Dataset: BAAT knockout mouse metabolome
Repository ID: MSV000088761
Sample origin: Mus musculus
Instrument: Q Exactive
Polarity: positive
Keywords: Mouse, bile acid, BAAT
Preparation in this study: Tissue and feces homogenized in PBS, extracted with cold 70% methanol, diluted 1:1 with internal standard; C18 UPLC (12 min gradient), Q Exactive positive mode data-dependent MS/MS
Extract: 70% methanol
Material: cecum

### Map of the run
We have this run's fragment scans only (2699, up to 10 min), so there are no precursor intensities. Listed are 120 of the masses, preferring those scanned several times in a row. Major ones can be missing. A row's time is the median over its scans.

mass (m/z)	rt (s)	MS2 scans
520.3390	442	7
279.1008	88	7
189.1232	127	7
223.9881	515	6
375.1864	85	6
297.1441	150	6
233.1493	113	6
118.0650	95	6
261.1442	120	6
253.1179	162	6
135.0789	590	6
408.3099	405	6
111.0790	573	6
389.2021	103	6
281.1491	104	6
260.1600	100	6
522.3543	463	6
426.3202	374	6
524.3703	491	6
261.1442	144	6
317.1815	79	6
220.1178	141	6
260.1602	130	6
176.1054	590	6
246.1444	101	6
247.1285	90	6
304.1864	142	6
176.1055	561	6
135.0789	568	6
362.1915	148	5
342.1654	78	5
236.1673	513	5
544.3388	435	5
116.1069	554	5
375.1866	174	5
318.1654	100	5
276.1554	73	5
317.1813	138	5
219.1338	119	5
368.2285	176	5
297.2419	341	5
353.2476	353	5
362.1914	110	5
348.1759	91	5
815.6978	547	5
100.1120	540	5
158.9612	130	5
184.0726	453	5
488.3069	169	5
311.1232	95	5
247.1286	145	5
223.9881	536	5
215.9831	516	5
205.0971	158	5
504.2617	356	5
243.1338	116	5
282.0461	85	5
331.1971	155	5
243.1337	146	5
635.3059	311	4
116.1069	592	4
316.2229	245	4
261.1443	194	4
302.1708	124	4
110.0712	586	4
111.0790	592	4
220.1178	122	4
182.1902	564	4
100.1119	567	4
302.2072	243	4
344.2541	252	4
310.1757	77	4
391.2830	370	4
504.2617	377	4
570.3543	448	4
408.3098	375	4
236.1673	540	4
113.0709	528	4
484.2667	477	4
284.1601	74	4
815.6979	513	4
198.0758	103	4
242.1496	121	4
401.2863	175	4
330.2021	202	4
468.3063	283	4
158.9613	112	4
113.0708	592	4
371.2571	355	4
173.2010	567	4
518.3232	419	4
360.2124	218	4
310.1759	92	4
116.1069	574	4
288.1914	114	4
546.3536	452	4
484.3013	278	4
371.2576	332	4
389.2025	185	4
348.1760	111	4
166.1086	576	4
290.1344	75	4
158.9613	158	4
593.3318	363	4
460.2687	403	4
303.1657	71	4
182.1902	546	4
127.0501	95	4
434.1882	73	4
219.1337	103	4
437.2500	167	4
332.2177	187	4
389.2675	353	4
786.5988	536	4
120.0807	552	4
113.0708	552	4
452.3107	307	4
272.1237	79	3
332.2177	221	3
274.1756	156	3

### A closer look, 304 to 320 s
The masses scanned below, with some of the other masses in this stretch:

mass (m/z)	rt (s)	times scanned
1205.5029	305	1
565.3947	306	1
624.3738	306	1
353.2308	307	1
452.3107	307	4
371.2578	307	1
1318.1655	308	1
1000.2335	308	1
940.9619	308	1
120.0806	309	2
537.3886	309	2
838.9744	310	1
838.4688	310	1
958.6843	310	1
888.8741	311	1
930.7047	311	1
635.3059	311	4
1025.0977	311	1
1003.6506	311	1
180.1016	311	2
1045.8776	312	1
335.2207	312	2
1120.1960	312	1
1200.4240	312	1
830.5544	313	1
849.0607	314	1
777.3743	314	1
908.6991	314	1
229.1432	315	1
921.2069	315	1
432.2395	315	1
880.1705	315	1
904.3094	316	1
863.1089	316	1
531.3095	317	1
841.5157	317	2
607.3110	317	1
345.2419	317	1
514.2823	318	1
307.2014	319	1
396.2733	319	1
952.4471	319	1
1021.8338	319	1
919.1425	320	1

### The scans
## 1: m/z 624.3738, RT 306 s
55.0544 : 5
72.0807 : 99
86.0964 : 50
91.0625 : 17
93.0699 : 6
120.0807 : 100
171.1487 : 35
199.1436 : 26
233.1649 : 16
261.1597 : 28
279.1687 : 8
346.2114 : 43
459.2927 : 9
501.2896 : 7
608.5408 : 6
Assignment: Ion C34H50N5O6+, likely [M+H]+ of C34H49N5O6; structure open.
Possible structures for C34H49N5O6 [M+H]+ (probability):
  CCC(C)C(NC(=O)C(Cc1ccccc1)NC(=O)C(NC(=O)C(N)C(C)C)C(C)C)C(=O)NC(Cc1ccccc1)C(=O)O (in silico), p=0.18
  something else, p=0.82
Assigned peaks:
  55.0544 C4H7+
  72.0807 C4H10N+
  86.0964 C5H12N+
  93.0699 C7H9+
  120.0807 C8H10N+
  171.1487 C9H19N2O+
  199.1436 C10H19N2O2+
  233.1649 C14H21N2O+
  261.1597 C15H21N2O2+
  346.2114 C19H28N3O3+

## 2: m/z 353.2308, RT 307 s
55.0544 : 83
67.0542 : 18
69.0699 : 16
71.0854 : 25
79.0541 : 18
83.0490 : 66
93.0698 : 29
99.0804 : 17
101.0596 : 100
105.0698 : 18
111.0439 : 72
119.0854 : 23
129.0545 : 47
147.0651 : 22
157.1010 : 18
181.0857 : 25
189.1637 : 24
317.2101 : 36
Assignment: The ion is C20H33O5+.
Assigned peaks:
  55.0544 C4H7+
  67.0542 C5H7+
  69.0699 C5H9+
  71.0854 C5H11+
  79.0541 C6H7+
  83.0490 C5H7O+
  93.0698 C7H9+
  99.0804 C6H11O+
  101.0596 C5H9O2+
  105.0698 C8H9+
  111.0439 C6H7O2+
  119.0854 C9H11+
  129.0545 C6H9O3+
  147.0651 C6H11O4+
  157.1010 C12H13+
  181.0857 C10H13O3+
  189.1637 C14H21+
  317.2101 C20H29O3+

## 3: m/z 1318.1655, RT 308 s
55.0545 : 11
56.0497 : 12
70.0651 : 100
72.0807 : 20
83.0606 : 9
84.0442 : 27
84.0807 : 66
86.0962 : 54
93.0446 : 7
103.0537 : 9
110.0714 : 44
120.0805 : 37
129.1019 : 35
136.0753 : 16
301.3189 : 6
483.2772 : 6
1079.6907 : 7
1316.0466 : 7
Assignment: Low-mass fragments fit 136.0753 C8H10NO+, 129.1019 C6H13N2O+, 120.0805 C8H10N+, 110.0714 C5H8N3+, 103.0537 C8H7+, 93.0446 C5H5N2+, 86.0962 C5H12N+, 84.0807 C5H10N+, 84.0442 C4H6NO+, 83.0606 C4H7N2+, 72.0807 C4H10N+, 70.0651 C4H8N+, 56.0497 C3H6N+, 55.0545 C4H7+. Possible markers: 136.0753 (tyrosine immonium), 120.0805 (phenylalanine immonium), 110.0714 (histidine immonium).

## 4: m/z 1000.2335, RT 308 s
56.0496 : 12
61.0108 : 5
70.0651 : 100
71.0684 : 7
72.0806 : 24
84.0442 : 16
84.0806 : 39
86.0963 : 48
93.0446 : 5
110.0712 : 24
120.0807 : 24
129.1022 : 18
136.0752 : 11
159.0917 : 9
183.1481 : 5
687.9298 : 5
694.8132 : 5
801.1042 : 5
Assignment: Low-mass fragments fit 159.0917 C10H11N2+, 136.0752 C8H10NO+, 129.1022 C6H13N2O+, 120.0807 C8H10N+, 110.0712 C5H8N3+, 86.0963 C5H12N+, 84.0806 C5H10N+, 84.0442 C4H6NO+, 72.0806 C4H10N+, 70.0651 C4H8N+, 56.0496 C3H6N+. Possible markers: 120.0807 (phenylalanine immonium), 110.0712 (histidine immonium), 86.0963 (leucine or isoleucine immonium).

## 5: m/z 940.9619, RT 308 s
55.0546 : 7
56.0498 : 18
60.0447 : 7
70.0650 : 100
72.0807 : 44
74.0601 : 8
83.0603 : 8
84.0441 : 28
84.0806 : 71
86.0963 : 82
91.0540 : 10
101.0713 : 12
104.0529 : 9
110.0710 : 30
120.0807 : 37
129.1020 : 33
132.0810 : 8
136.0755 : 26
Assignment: Low-mass fragments fit 136.0755 C8H10NO+, 132.0810 C9H10N+, 129.1020 C6H13N2O+, 120.0807 C8H10N+, 110.0710 C5H8N3+, 101.0713 C4H9N2O+, 91.0540 C7H7+, 86.0963 C5H12N+, 84.0806 C5H10N+, 84.0441 C4H6NO+, 83.0603 C4H7N2+, 74.0601 C3H8NO+, 72.0807 C4H10N+, 70.0650 C4H8N+, 60.0447 C2H6NO+, 56.0498 C3H6N+, 55.0546 C4H7+. Possible markers: 136.0755 (tyrosine immonium), 120.0807 (phenylalanine immonium), 110.0710 (histidine immonium).

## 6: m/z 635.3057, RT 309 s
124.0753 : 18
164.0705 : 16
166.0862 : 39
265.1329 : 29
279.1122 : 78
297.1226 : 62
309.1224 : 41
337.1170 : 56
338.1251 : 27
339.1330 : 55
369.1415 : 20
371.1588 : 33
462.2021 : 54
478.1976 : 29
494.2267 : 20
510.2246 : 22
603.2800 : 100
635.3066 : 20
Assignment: Ion C34H43N4O8+, likely [M+H]+ of C34H42N4O8; structure open.
Possible structures for C34H42N4O8 [M+H]+ (probability):
  CCC1=C(C)C(=O)NC1Cc1[nH]c2c(c1C)C(=O)C(C(=O)OC)C2c1[nH]c(CC2NC(=O)C(CCO)=C2C)c(C)c1CCC(=O)O (in silico), p=0.07
  C=CC1=C(C)C(Cc2[nH]c(C3c4[nH]c(CC5NC(=O)C(C)C5CCO)c(C)c4C(=O)C3C(=O)OC)c(CCC(=O)O)c2C)NC1=O (in silico), p=0.03
  something else, p=0.90
Assigned peaks:
  124.0753 C7H10NO+
  164.0705 C9H10NO2+
  166.0862 C9H12NO2+
  265.1329 C17H17N2O+
  279.1122 C17H15N2O2+
  297.1226 C17H17N2O3+
  309.1224 C18H17N2O3+
  337.1170 C19H17N2O4+
  338.1251 C19H18N2O4+•
  339.1330 C19H19N2O4+
  369.1415 C17H23NO8+•
  371.1588 C20H23N2O5+
  462.2021 C26H28N3O5+
  478.1976 C26H28N3O6+
  494.2267 C27H32N3O6+
  603.2800 C33H39N4O7+
  635.3066 C34H43N4O8+ (precursor)

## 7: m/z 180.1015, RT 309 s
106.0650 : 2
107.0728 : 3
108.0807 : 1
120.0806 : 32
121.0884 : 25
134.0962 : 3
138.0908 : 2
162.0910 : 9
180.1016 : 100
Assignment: Ion C10H14NO2+, likely [M+H]+ of C10H13NO2; structure open. Likely class: Pyridines and derivatives.
Assigned peaks:
  106.0650 C7H8N+
  107.0728 C7H9N+•
  120.0806 C8H10N+
  121.0884 C8H11N+•
  134.0962 C9H12N+
  138.0908 C8H12NO+
  162.0910 C10H12NO+
  180.1016 C10H14NO2+ (precursor)

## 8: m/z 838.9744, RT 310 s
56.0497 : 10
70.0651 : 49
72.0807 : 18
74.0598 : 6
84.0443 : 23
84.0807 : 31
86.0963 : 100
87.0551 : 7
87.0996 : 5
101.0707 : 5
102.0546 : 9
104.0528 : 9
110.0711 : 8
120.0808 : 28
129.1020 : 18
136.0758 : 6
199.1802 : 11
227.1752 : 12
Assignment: Low-mass fragments fit 136.0758 C8H10NO+, 129.1020 C6H13N2O+, 120.0808 C8H10N+, 110.0711 C5H8N3+, 102.0546 C4H8NO2+, 87.0551 C3H7N2O+, 86.0963 C5H12N+, 84.0807 C5H10N+, 84.0443 C4H6NO+, 74.0598 C3H8NO+, 72.0807 C4H10N+, 70.0651 C4H8N+, 56.0497 C3H6N+. Possible markers: 120.0808 (phenylalanine immonium), 86.0963 (leucine or isoleucine immonium), 84.0807 (lysine or pipecolate immonium).

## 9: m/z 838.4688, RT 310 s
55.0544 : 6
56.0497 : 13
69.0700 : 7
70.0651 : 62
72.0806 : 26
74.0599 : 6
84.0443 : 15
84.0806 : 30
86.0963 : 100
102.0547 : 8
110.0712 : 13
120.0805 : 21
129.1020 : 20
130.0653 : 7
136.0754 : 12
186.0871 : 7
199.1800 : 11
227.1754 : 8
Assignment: Low-mass fragments fit 136.0754 C8H10NO+, 130.0653 C9H8N+, 129.1020 C6H13N2O+, 120.0805 C8H10N+, 110.0712 C5H8N3+, 102.0547 C4H8NO2+, 86.0963 C5H12N+, 84.0806 C5H10N+, 84.0443 C4H6NO+, 74.0599 C3H8NO+, 72.0806 C4H10N+, 70.0651 C4H8N+, 69.0700 C5H9+, 56.0497 C3H6N+, 55.0544 C4H7+. Possible markers: 120.0805 (phenylalanine immonium), 86.0963 (leucine or isoleucine immonium), 84.0806 (lysine or pipecolate immonium).

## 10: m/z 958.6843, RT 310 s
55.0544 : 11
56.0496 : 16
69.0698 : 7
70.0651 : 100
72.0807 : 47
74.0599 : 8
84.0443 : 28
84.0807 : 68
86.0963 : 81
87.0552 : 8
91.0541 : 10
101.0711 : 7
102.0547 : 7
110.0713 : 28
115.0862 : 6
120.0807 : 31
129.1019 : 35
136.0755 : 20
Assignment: Low-mass fragments fit 136.0755 C8H10NO+, 129.1019 C6H13N2O+, 120.0807 C8H10N+, 115.0862 C5H11N2O+, 110.0713 C5H8N3+, 102.0547 C4H8NO2+, 101.0711 C4H9N2O+, 91.0541 C7H7+, 87.0552 C3H7N2O+, 86.0963 C5H12N+, 84.0807 C5H10N+, 84.0443 C4H6NO+, 74.0599 C3H8NO+, 72.0807 C4H10N+, 70.0651 C4H8N+, 69.0698 C5H9+, 56.0496 C3H6N+, 55.0544 C4H7+. Possible markers: 136.0755 (tyrosine immonium), 120.0807 (phenylalanine immonium), 110.0713 (histidine immonium).

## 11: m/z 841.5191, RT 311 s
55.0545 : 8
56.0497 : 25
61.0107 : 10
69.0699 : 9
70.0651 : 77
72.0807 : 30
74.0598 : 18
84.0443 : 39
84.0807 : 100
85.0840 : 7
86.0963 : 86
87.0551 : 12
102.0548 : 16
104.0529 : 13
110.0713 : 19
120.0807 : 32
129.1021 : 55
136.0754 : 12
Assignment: Low-mass fragments fit 136.0754 C8H10NO+, 129.1021 C6H13N2O+, 120.0807 C8H10N+, 110.0713 C5H8N3+, 102.0548 C4H8NO2+, 87.0551 C3H7N2O+, 86.0963 C5H12N+, 84.0807 C5H10N+, 84.0443 C4H6NO+, 74.0598 C3H8NO+, 72.0807 C4H10N+, 70.0651 C4H8N+, 69.0699 C5H9+, 56.0497 C3H6N+, 55.0545 C4H7+. Possible markers: 120.0807 (phenylalanine immonium), 110.0713 (histidine immonium), 86.0963 (leucine or isoleucine immonium).

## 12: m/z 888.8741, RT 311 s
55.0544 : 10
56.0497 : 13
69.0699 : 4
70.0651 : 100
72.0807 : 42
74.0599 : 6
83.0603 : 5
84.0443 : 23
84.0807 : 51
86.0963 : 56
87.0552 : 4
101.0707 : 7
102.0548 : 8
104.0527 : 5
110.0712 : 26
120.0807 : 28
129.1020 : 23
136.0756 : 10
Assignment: Low-mass fragments fit 136.0756 C8H10NO+, 129.1020 C6H13N2O+, 120.0807 C8H10N+, 110.0712 C5H8N3+, 102.0548 C4H8NO2+, 101.0707 C4H9N2O+, 86.0963 C5H12N+, 84.0807 C5H10N+, 84.0443 C4H6NO+, 74.0599 C3H8NO+, 72.0807 C4H10N+, 70.0651 C4H8N+, 56.0497 C3H6N+, 55.0544 C4H7+. Possible markers: 120.0807 (phenylalanine immonium), 110.0712 (histidine immonium), 86.0963 (leucine or isoleucine immonium).

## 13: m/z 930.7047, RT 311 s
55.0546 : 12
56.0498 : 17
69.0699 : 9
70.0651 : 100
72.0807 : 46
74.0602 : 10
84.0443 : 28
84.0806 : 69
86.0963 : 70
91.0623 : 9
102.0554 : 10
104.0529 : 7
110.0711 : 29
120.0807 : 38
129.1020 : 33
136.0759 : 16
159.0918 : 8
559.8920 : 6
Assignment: Low-mass fragments fit 159.0918 C10H11N2+, 136.0759 C8H10NO+, 129.1020 C6H13N2O+, 120.0807 C8H10N+, 110.0711 C5H8N3+, 102.0554 C4H8NO2+, 86.0963 C5H12N+, 84.0806 C5H10N+, 84.0443 C4H6NO+, 74.0602 C3H8NO+, 72.0807 C4H10N+, 70.0651 C4H8N+, 69.0699 C5H9+, 56.0498 C3H6N+, 55.0546 C4H7+. Possible markers: 136.0759 (tyrosine immonium), 120.0807 (phenylalanine immonium), 110.0711 (histidine immonium).

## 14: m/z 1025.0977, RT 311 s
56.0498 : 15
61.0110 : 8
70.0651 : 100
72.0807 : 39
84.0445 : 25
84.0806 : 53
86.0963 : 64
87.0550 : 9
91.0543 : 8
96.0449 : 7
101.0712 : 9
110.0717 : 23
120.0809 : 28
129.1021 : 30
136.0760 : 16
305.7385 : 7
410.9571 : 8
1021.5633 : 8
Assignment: Low-mass fragments fit 136.0760 C8H10NO+, 129.1021 C6H13N2O+, 120.0809 C8H10N+, 101.0712 C4H9N2O+, 91.0543 C7H7+, 87.0550 C3H7N2O+, 86.0963 C5H12N+, 84.0806 C5H10N+, 84.0445 C4H6NO+, 72.0807 C4H10N+, 70.0651 C4H8N+, 56.0498 C3H6N+. Possible markers: 136.0760 (tyrosine immonium), 120.0809 (phenylalanine immonium), 86.0963 (leucine or isoleucine immonium).

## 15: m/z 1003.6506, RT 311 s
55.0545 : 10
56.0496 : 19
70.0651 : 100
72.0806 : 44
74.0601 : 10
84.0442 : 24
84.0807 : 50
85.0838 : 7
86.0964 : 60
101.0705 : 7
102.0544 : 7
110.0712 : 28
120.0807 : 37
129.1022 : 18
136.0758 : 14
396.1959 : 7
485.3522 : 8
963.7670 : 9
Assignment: Low-mass fragments fit 136.0758 C8H10NO+, 129.1022 C6H13N2O+, 120.0807 C8H10N+, 110.0712 C5H8N3+, 102.0544 C4H8NO2+, 101.0705 C4H9N2O+, 86.0964 C5H12N+, 84.0807 C5H10N+, 84.0442 C4H6NO+, 74.0601 C3H8NO+, 72.0806 C4H10N+, 70.0651 C4H8N+, 56.0496 C3H6N+, 55.0545 C4H7+. Possible markers: 120.0807 (phenylalanine immonium), 110.0712 (histidine immonium), 86.0964 (leucine or isoleucine immonium).

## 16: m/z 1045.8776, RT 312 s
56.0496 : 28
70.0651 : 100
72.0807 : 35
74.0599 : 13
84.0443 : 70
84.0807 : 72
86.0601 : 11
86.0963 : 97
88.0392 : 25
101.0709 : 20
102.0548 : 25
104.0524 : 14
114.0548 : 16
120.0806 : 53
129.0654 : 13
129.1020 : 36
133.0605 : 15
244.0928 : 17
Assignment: Low-mass fragments fit 129.1020 C6H13N2O+, 129.0654 C5H9N2O2+, 120.0806 C8H10N+, 114.0548 C5H8NO2+, 102.0548 C4H8NO2+, 101.0709 C4H9N2O+, 88.0392 C3H6NO2+, 86.0963 C5H12N+, 86.0601 C4H8NO+, 84.0807 C5H10N+, 84.0443 C4H6NO+, 74.0599 C3H8NO+, 72.0807 C4H10N+, 70.0651 C4H8N+, 56.0496 C3H6N+. Possible markers: 120.0806 (phenylalanine immonium), 86.0963 (leucine or isoleucine immonium), 84.0807 (lysine or pipecolate immonium).

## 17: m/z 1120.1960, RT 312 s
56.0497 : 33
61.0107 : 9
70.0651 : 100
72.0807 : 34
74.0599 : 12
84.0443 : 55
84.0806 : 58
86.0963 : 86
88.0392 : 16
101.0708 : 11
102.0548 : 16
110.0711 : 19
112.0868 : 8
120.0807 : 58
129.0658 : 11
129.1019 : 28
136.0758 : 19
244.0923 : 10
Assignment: Low-mass fragments fit 136.0758 C8H10NO+, 129.1019 C6H13N2O+, 129.0658 C5H9N2O2+, 120.0807 C8H10N+, 112.0868 C5H10N3+, 110.0711 C5H8N3+, 102.0548 C4H8NO2+, 101.0708 C4H9N2O+, 88.0392 C3H6NO2+, 86.0963 C5H12N+, 84.0806 C5H10N+, 84.0443 C4H6NO+, 74.0599 C3H8NO+, 72.0807 C4H10N+, 70.0651 C4H8N+, 56.0497 C3H6N+. Possible markers: 136.0758 (tyrosine immonium), 120.0807 (phenylalanine immonium), 110.0711 (histidine immonium).

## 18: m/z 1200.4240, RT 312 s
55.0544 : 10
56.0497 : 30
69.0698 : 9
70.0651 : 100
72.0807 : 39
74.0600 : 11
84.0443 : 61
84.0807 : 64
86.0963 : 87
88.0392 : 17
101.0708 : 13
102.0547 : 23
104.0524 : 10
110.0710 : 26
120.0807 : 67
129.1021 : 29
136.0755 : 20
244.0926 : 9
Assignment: Low-mass fragments fit 136.0755 C8H10NO+, 129.1021 C6H13N2O+, 120.0807 C8H10N+, 110.0710 C5H8N3+, 102.0547 C4H8NO2+, 101.0708 C4H9N2O+, 88.0392 C3H6NO2+, 86.0963 C5H12N+, 84.0807 C5H10N+, 84.0443 C4H6NO+, 74.0600 C3H8NO+, 72.0807 C4H10N+, 70.0651 C4H8N+, 69.0698 C5H9+, 56.0497 C3H6N+, 55.0544 C4H7+. Possible markers: 136.0755 (tyrosine immonium), 120.0807 (phenylalanine immonium), 110.0710 (histidine immonium).

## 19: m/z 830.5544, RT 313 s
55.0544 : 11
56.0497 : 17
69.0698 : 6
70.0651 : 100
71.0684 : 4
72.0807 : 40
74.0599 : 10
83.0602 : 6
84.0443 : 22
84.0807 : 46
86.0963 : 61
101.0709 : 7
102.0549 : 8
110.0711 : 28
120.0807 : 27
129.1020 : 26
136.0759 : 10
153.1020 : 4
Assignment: Low-mass fragments fit 136.0759 C8H10NO+, 129.1020 C6H13N2O+, 120.0807 C8H10N+, 110.0711 C5H8N3+, 102.0549 C4H8NO2+, 101.0709 C4H9N2O+, 86.0963 C5H12N+, 84.0807 C5H10N+, 84.0443 C4H6NO+, 83.0602 C4H7N2+, 74.0599 C3H8NO+, 72.0807 C4H10N+, 70.0651 C4H8N+, 69.0698 C5H9+, 56.0497 C3H6N+, 55.0544 C4H7+. Possible markers: 120.0807 (phenylalanine immonium), 110.0711 (histidine immonium), 86.0963 (leucine or isoleucine immonium).

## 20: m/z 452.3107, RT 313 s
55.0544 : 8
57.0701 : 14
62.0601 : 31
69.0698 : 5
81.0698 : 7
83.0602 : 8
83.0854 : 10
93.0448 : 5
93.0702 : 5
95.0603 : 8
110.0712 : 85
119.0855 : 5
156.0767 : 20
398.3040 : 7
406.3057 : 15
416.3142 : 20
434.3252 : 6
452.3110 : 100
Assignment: Ion C24H42N3O5+, likely [M+H]+ of C24H41N3O5; structure open.
Possible structures for C24H41N3O5 [M+H]+ (probability):
  O=C(O)CCCCCCCCCCCCCCCCC(=O)NC(Cc1cnc[nH]1)C(=O)O (in silico), p=0.09
  O=C(CCCCCCCC1OC1CCCCCCCCO)NC(Cc1cnc[nH]1)C(=O)O (in silico), p=0.05
  something else, p=0.86
Assigned peaks:
  55.0544 C4H7+
  57.0701 C4H9+
  62.0601 C2H8NO+
  69.0698 C5H9+
  81.0698 C6H9+
  83.0602 C4H7N2+
  83.0854 C6H11+
  93.0448 C5H5N2+
  93.0702 C7H9+
  95.0603 C5H7N2+
  110.0712 C5H8N3+
  119.0855 C9H11+
  156.0767 C6H10N3O2+
  406.3057 C23H40N3O3+
  452.3110 C24H42N3O5+ (precursor)

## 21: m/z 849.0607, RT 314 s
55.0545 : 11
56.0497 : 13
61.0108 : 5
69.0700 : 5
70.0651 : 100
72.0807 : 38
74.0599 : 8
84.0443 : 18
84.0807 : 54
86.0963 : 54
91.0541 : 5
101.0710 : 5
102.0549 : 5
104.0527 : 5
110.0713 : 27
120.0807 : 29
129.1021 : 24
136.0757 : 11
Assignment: Low-mass fragments fit 136.0757 C8H10NO+, 129.1021 C6H13N2O+, 120.0807 C8H10N+, 110.0713 C5H8N3+, 101.0710 C4H9N2O+, 91.0541 C7H7+, 86.0963 C5H12N+, 84.0807 C5H10N+, 84.0443 C4H6NO+, 74.0599 C3H8NO+, 72.0807 C4H10N+, 70.0651 C4H8N+, 69.0700 C5H9+, 56.0497 C3H6N+, 55.0545 C4H7+. Possible markers: 120.0807 (phenylalanine immonium), 110.0713 (histidine immonium), 86.0963 (leucine or isoleucine immonium).

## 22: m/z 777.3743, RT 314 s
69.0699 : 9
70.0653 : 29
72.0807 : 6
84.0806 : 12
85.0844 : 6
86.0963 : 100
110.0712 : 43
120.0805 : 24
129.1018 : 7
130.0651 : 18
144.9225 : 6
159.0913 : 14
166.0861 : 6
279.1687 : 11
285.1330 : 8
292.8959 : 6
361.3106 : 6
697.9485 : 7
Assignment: Low-mass fragments fit 159.0913 C10H11N2+, 130.0651 C9H8N+, 129.1018 C6H13N2O+, 120.0805 C8H10N+, 110.0712 C5H8N3+, 86.0963 C5H12N+, 84.0806 C5H10N+, 72.0807 C4H10N+, 70.0653 C4H8N+, 69.0699 C5H9+. Possible markers: 130.0651 (indole methylene), 120.0805 (phenylalanine immonium), 110.0712 (histidine immonium).

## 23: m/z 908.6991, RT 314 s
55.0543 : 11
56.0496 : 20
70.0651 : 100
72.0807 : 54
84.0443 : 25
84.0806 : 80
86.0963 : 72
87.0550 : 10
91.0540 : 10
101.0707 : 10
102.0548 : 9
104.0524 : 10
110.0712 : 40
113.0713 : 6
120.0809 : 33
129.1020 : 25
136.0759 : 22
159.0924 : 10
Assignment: Low-mass fragments fit 136.0759 C8H10NO+, 129.1020 C6H13N2O+, 120.0809 C8H10N+, 113.0713 C5H9N2O+, 110.0712 C5H8N3+, 102.0548 C4H8NO2+, 101.0707 C4H9N2O+, 91.0540 C7H7+, 87.0550 C3H7N2O+, 86.0963 C5H12N+, 84.0806 C5H10N+, 84.0443 C4H6NO+, 72.0807 C4H10N+, 70.0651 C4H8N+, 56.0496 C3H6N+, 55.0543 C4H7+. Possible markers: 136.0759 (tyrosine immonium), 120.0809 (phenylalanine immonium), 110.0712 (histidine immonium).

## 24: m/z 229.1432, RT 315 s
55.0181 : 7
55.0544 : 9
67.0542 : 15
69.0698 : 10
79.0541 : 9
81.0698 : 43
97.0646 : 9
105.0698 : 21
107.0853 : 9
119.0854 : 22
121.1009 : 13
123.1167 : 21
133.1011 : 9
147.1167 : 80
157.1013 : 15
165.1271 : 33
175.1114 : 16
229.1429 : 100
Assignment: C12H20O4, seen as [M+H]+: FA 12:2;O2. The places of the oxygens and of any double bond are not determined.
Assigned peaks:
  55.0181 C3H3O+
  55.0544 C4H7+
  67.0542 C5H7+
  69.0698 C5H9+
  79.0541 C6H7+
  81.0698 C6H9+
  97.0646 C6H9O+
  105.0698 C8H9+
  107.0853 C8H11+
  119.0854 C9H11+
  121.1009 C9H13+
  123.1167 C9H15+
  133.1011 C10H13+
  147.1167 C11H15+
  157.1013 C12H13+
  165.1271 C11H17O+
  175.1114 C12H15O+
  229.1429 C12H21O4+ (precursor)

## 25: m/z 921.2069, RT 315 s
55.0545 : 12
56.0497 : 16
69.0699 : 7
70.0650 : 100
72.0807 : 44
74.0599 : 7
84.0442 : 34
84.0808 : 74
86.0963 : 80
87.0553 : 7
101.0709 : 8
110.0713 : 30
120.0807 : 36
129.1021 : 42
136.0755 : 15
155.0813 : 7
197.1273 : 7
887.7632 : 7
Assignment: Low-mass fragments fit 155.0813 C7H11N2O2+, 136.0755 C8H10NO+, 129.1021 C6H13N2O+, 120.0807 C8H10N+, 110.0713 C5H8N3+, 101.0709 C4H9N2O+, 87.0553 C3H7N2O+, 86.0963 C5H12N+, 84.0808 C5H10N+, 84.0442 C4H6NO+, 74.0599 C3H8NO+, 72.0807 C4H10N+, 70.0650 C4H8N+, 69.0699 C5H9+, 56.0497 C3H6N+, 55.0545 C4H7+. Possible markers: 136.0755 (tyrosine immonium), 120.0807 (phenylalanine immonium), 110.0713 (histidine immonium).

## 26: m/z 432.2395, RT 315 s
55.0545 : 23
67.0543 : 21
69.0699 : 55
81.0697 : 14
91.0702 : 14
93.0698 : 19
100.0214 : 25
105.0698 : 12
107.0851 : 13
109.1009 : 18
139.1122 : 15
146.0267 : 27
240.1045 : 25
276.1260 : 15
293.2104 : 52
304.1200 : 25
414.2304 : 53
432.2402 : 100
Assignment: Tentative composition C21H38NO6S+. A better scan would help confirm this.
Assigned peaks:
  55.0545 C4H7+
  67.0543 C5H7+
  69.0699 C5H9+
  81.0697 C6H9+
  93.0698 C7H9+
  100.0214 C4H6NS+
  105.0698 C8H9+
  107.0851 C8H11+
  109.1009 C8H13+
  139.1122 C9H15O+
  146.0267 C5H8NO2S+
  240.1045 C12H18NO2S+
  276.1260 C12H22NO4S+
  293.2104 C18H29O3+
  304.1200 C13H22NO5S+
  414.2304 C21H36NO5S+
  432.2402 C21H38NO6S+ (precursor)

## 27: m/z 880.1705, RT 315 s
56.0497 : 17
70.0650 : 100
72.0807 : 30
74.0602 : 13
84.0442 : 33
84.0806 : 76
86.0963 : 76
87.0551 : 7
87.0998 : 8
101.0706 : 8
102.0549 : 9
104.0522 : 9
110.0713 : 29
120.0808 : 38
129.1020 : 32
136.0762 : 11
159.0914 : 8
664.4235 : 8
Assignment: Low-mass fragments fit 159.0914 C10H11N2+, 129.1020 C6H13N2O+, 120.0808 C8H10N+, 110.0713 C5H8N3+, 102.0549 C4H8NO2+, 101.0706 C4H9N2O+, 87.0551 C3H7N2O+, 86.0963 C5H12N+, 84.0806 C5H10N+, 84.0442 C4H6NO+, 74.0602 C3H8NO+, 72.0807 C4H10N+, 70.0650 C4H8N+, 56.0497 C3H6N+. Possible markers: 120.0808 (phenylalanine immonium), 110.0713 (histidine immonium), 86.0963 (leucine or isoleucine immonium).

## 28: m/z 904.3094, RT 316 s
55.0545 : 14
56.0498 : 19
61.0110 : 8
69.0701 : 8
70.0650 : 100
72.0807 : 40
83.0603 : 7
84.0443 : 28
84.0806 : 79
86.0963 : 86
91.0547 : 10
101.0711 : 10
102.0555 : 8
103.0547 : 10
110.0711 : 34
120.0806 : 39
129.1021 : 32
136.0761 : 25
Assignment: Low-mass fragments fit 136.0761 C8H10NO+, 129.1021 C6H13N2O+, 120.0806 C8H10N+, 110.0711 C5H8N3+, 103.0547 C8H7+, 101.0711 C4H9N2O+, 91.0547 C7H7+, 86.0963 C5H12N+, 84.0806 C5H10N+, 84.0443 C4H6NO+, 83.0603 C4H7N2+, 72.0807 C4H10N+, 70.0650 C4H8N+, 69.0701 C5H9+, 56.0498 C3H6N+, 55.0545 C4H7+. Possible markers: 136.0761 (tyrosine immonium), 120.0806 (phenylalanine immonium), 110.0711 (histidine immonium).

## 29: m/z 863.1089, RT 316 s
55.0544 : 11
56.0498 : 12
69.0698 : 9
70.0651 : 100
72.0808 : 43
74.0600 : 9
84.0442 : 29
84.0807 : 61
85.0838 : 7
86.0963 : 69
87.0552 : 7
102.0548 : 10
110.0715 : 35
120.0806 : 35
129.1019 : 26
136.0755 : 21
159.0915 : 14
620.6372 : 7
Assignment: Low-mass fragments fit 159.0915 C10H11N2+, 136.0755 C8H10NO+, 129.1019 C6H13N2O+, 120.0806 C8H10N+, 102.0548 C4H8NO2+, 87.0552 C3H7N2O+, 86.0963 C5H12N+, 84.0807 C5H10N+, 84.0442 C4H6NO+, 74.0600 C3H8NO+, 72.0808 C4H10N+, 70.0651 C4H8N+, 69.0698 C5H9+, 56.0498 C3H6N+, 55.0544 C4H7+. Possible markers: 136.0755 (tyrosine immonium), 120.0806 (phenylalanine immonium), 86.0963 (leucine or isoleucine immonium).

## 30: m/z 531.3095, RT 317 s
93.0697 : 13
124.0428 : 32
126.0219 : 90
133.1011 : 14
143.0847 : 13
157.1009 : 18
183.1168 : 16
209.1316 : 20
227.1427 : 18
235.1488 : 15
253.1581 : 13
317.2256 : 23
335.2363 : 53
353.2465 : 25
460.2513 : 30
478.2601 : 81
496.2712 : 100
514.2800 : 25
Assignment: Level 3: related to the [M+NH4]+ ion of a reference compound, CC(CCC(=O)O)C1CCC2C3C(O)CC4CC(NCCS(=O)(=O)O)CCC4(C)C3CC(O)C12C, with -H2 (-2.0157 Da). (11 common, 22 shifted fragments) So [M+NH4]+ of C26H43NO7S. Reads as two fewer hydrogens (one more ring or double bond). The formula is firmer than the structure.
Assigned peaks:
  93.0697 C7H9+
  126.0219 C2H8NO3S+
  133.1011 C10H13+
  143.0847 C11H11+
  157.1009 C12H13+
  183.1168 C14H15+
  227.1427 C16H19O+
  235.1488 C18H19+
  460.2513 C26H38NO4S+
  478.2601 C26H40NO5S+
  496.2712 C26H42NO6S+

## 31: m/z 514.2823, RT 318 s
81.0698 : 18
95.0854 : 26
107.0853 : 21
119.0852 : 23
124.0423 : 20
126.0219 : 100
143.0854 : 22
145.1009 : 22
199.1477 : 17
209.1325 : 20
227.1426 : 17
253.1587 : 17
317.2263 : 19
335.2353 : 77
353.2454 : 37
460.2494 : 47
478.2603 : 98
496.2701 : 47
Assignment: Appears at about the same time as scan 30, and the two masses fit one molecule, C26H43NO7S, as [M+NH4]+ there and [M+H]+ here. The ion is then C26H44NO7S+.
Assigned peaks:
  81.0698 C6H9+
  95.0854 C7H11+
  107.0853 C8H11+
  119.0852 C9H11+
  124.0423 C3H10NO2S+
  126.0219 C2H8NO3S+
  143.0854 C11H11+
  145.1009 C11H13+
  199.1477 C15H19+
  209.1325 C16H17+
  227.1426 C16H19O+
  253.1587 C18H21O+
  317.2263 C24H29+
  335.2353 C24H31O+
  460.2494 C26H38NO4S+
  478.2603 C26H40NO5S+
  496.2701 C26H42NO6S+

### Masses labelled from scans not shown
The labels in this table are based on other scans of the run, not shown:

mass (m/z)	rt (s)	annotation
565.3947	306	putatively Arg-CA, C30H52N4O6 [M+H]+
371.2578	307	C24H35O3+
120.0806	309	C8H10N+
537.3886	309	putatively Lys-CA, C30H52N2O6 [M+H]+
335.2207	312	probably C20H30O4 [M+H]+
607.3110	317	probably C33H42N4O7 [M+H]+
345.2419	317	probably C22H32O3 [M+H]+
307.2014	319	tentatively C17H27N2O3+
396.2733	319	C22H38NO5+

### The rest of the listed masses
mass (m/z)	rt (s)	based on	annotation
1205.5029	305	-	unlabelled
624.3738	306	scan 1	probably C34H49N5O6 [M+H]+
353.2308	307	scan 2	C20H33O5+
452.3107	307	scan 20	probably C24H41N3O5 [M+H]+
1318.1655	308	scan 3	unlabelled
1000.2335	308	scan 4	unlabelled
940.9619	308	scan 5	unlabelled
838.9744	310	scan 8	unlabelled
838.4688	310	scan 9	unlabelled
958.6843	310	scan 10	unlabelled
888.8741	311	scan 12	unlabelled
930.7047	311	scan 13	unlabelled
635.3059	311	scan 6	probably C34H42N4O8 [M+H]+
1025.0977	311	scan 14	unlabelled
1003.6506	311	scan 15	unlabelled
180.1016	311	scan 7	probably C10H13NO2 [M+H]+
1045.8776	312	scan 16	unlabelled
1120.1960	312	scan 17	unlabelled
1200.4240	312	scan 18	unlabelled
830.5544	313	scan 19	unlabelled
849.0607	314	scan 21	unlabelled
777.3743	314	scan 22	unlabelled
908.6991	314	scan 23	unlabelled
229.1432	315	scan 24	putatively FA 12:2;O2, C12H20O4 [M+H]+
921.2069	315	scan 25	unlabelled
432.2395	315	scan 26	tentatively C21H38NO6S+
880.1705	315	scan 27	unlabelled
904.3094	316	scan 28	unlabelled
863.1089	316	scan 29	unlabelled
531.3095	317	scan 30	probably C26H43NO7S [M+NH4]+
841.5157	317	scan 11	unlabelled
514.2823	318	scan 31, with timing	probably [M+H]+ of the molecule that gives 531.3095 (C26H43NO7S)
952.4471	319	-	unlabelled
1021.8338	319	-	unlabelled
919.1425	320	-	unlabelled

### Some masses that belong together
- At 317 s, 2 masses probably come from one molecule, C26H43NO7S: 531.3095 [M+NH4]+ and 514.2823 [M+H]+.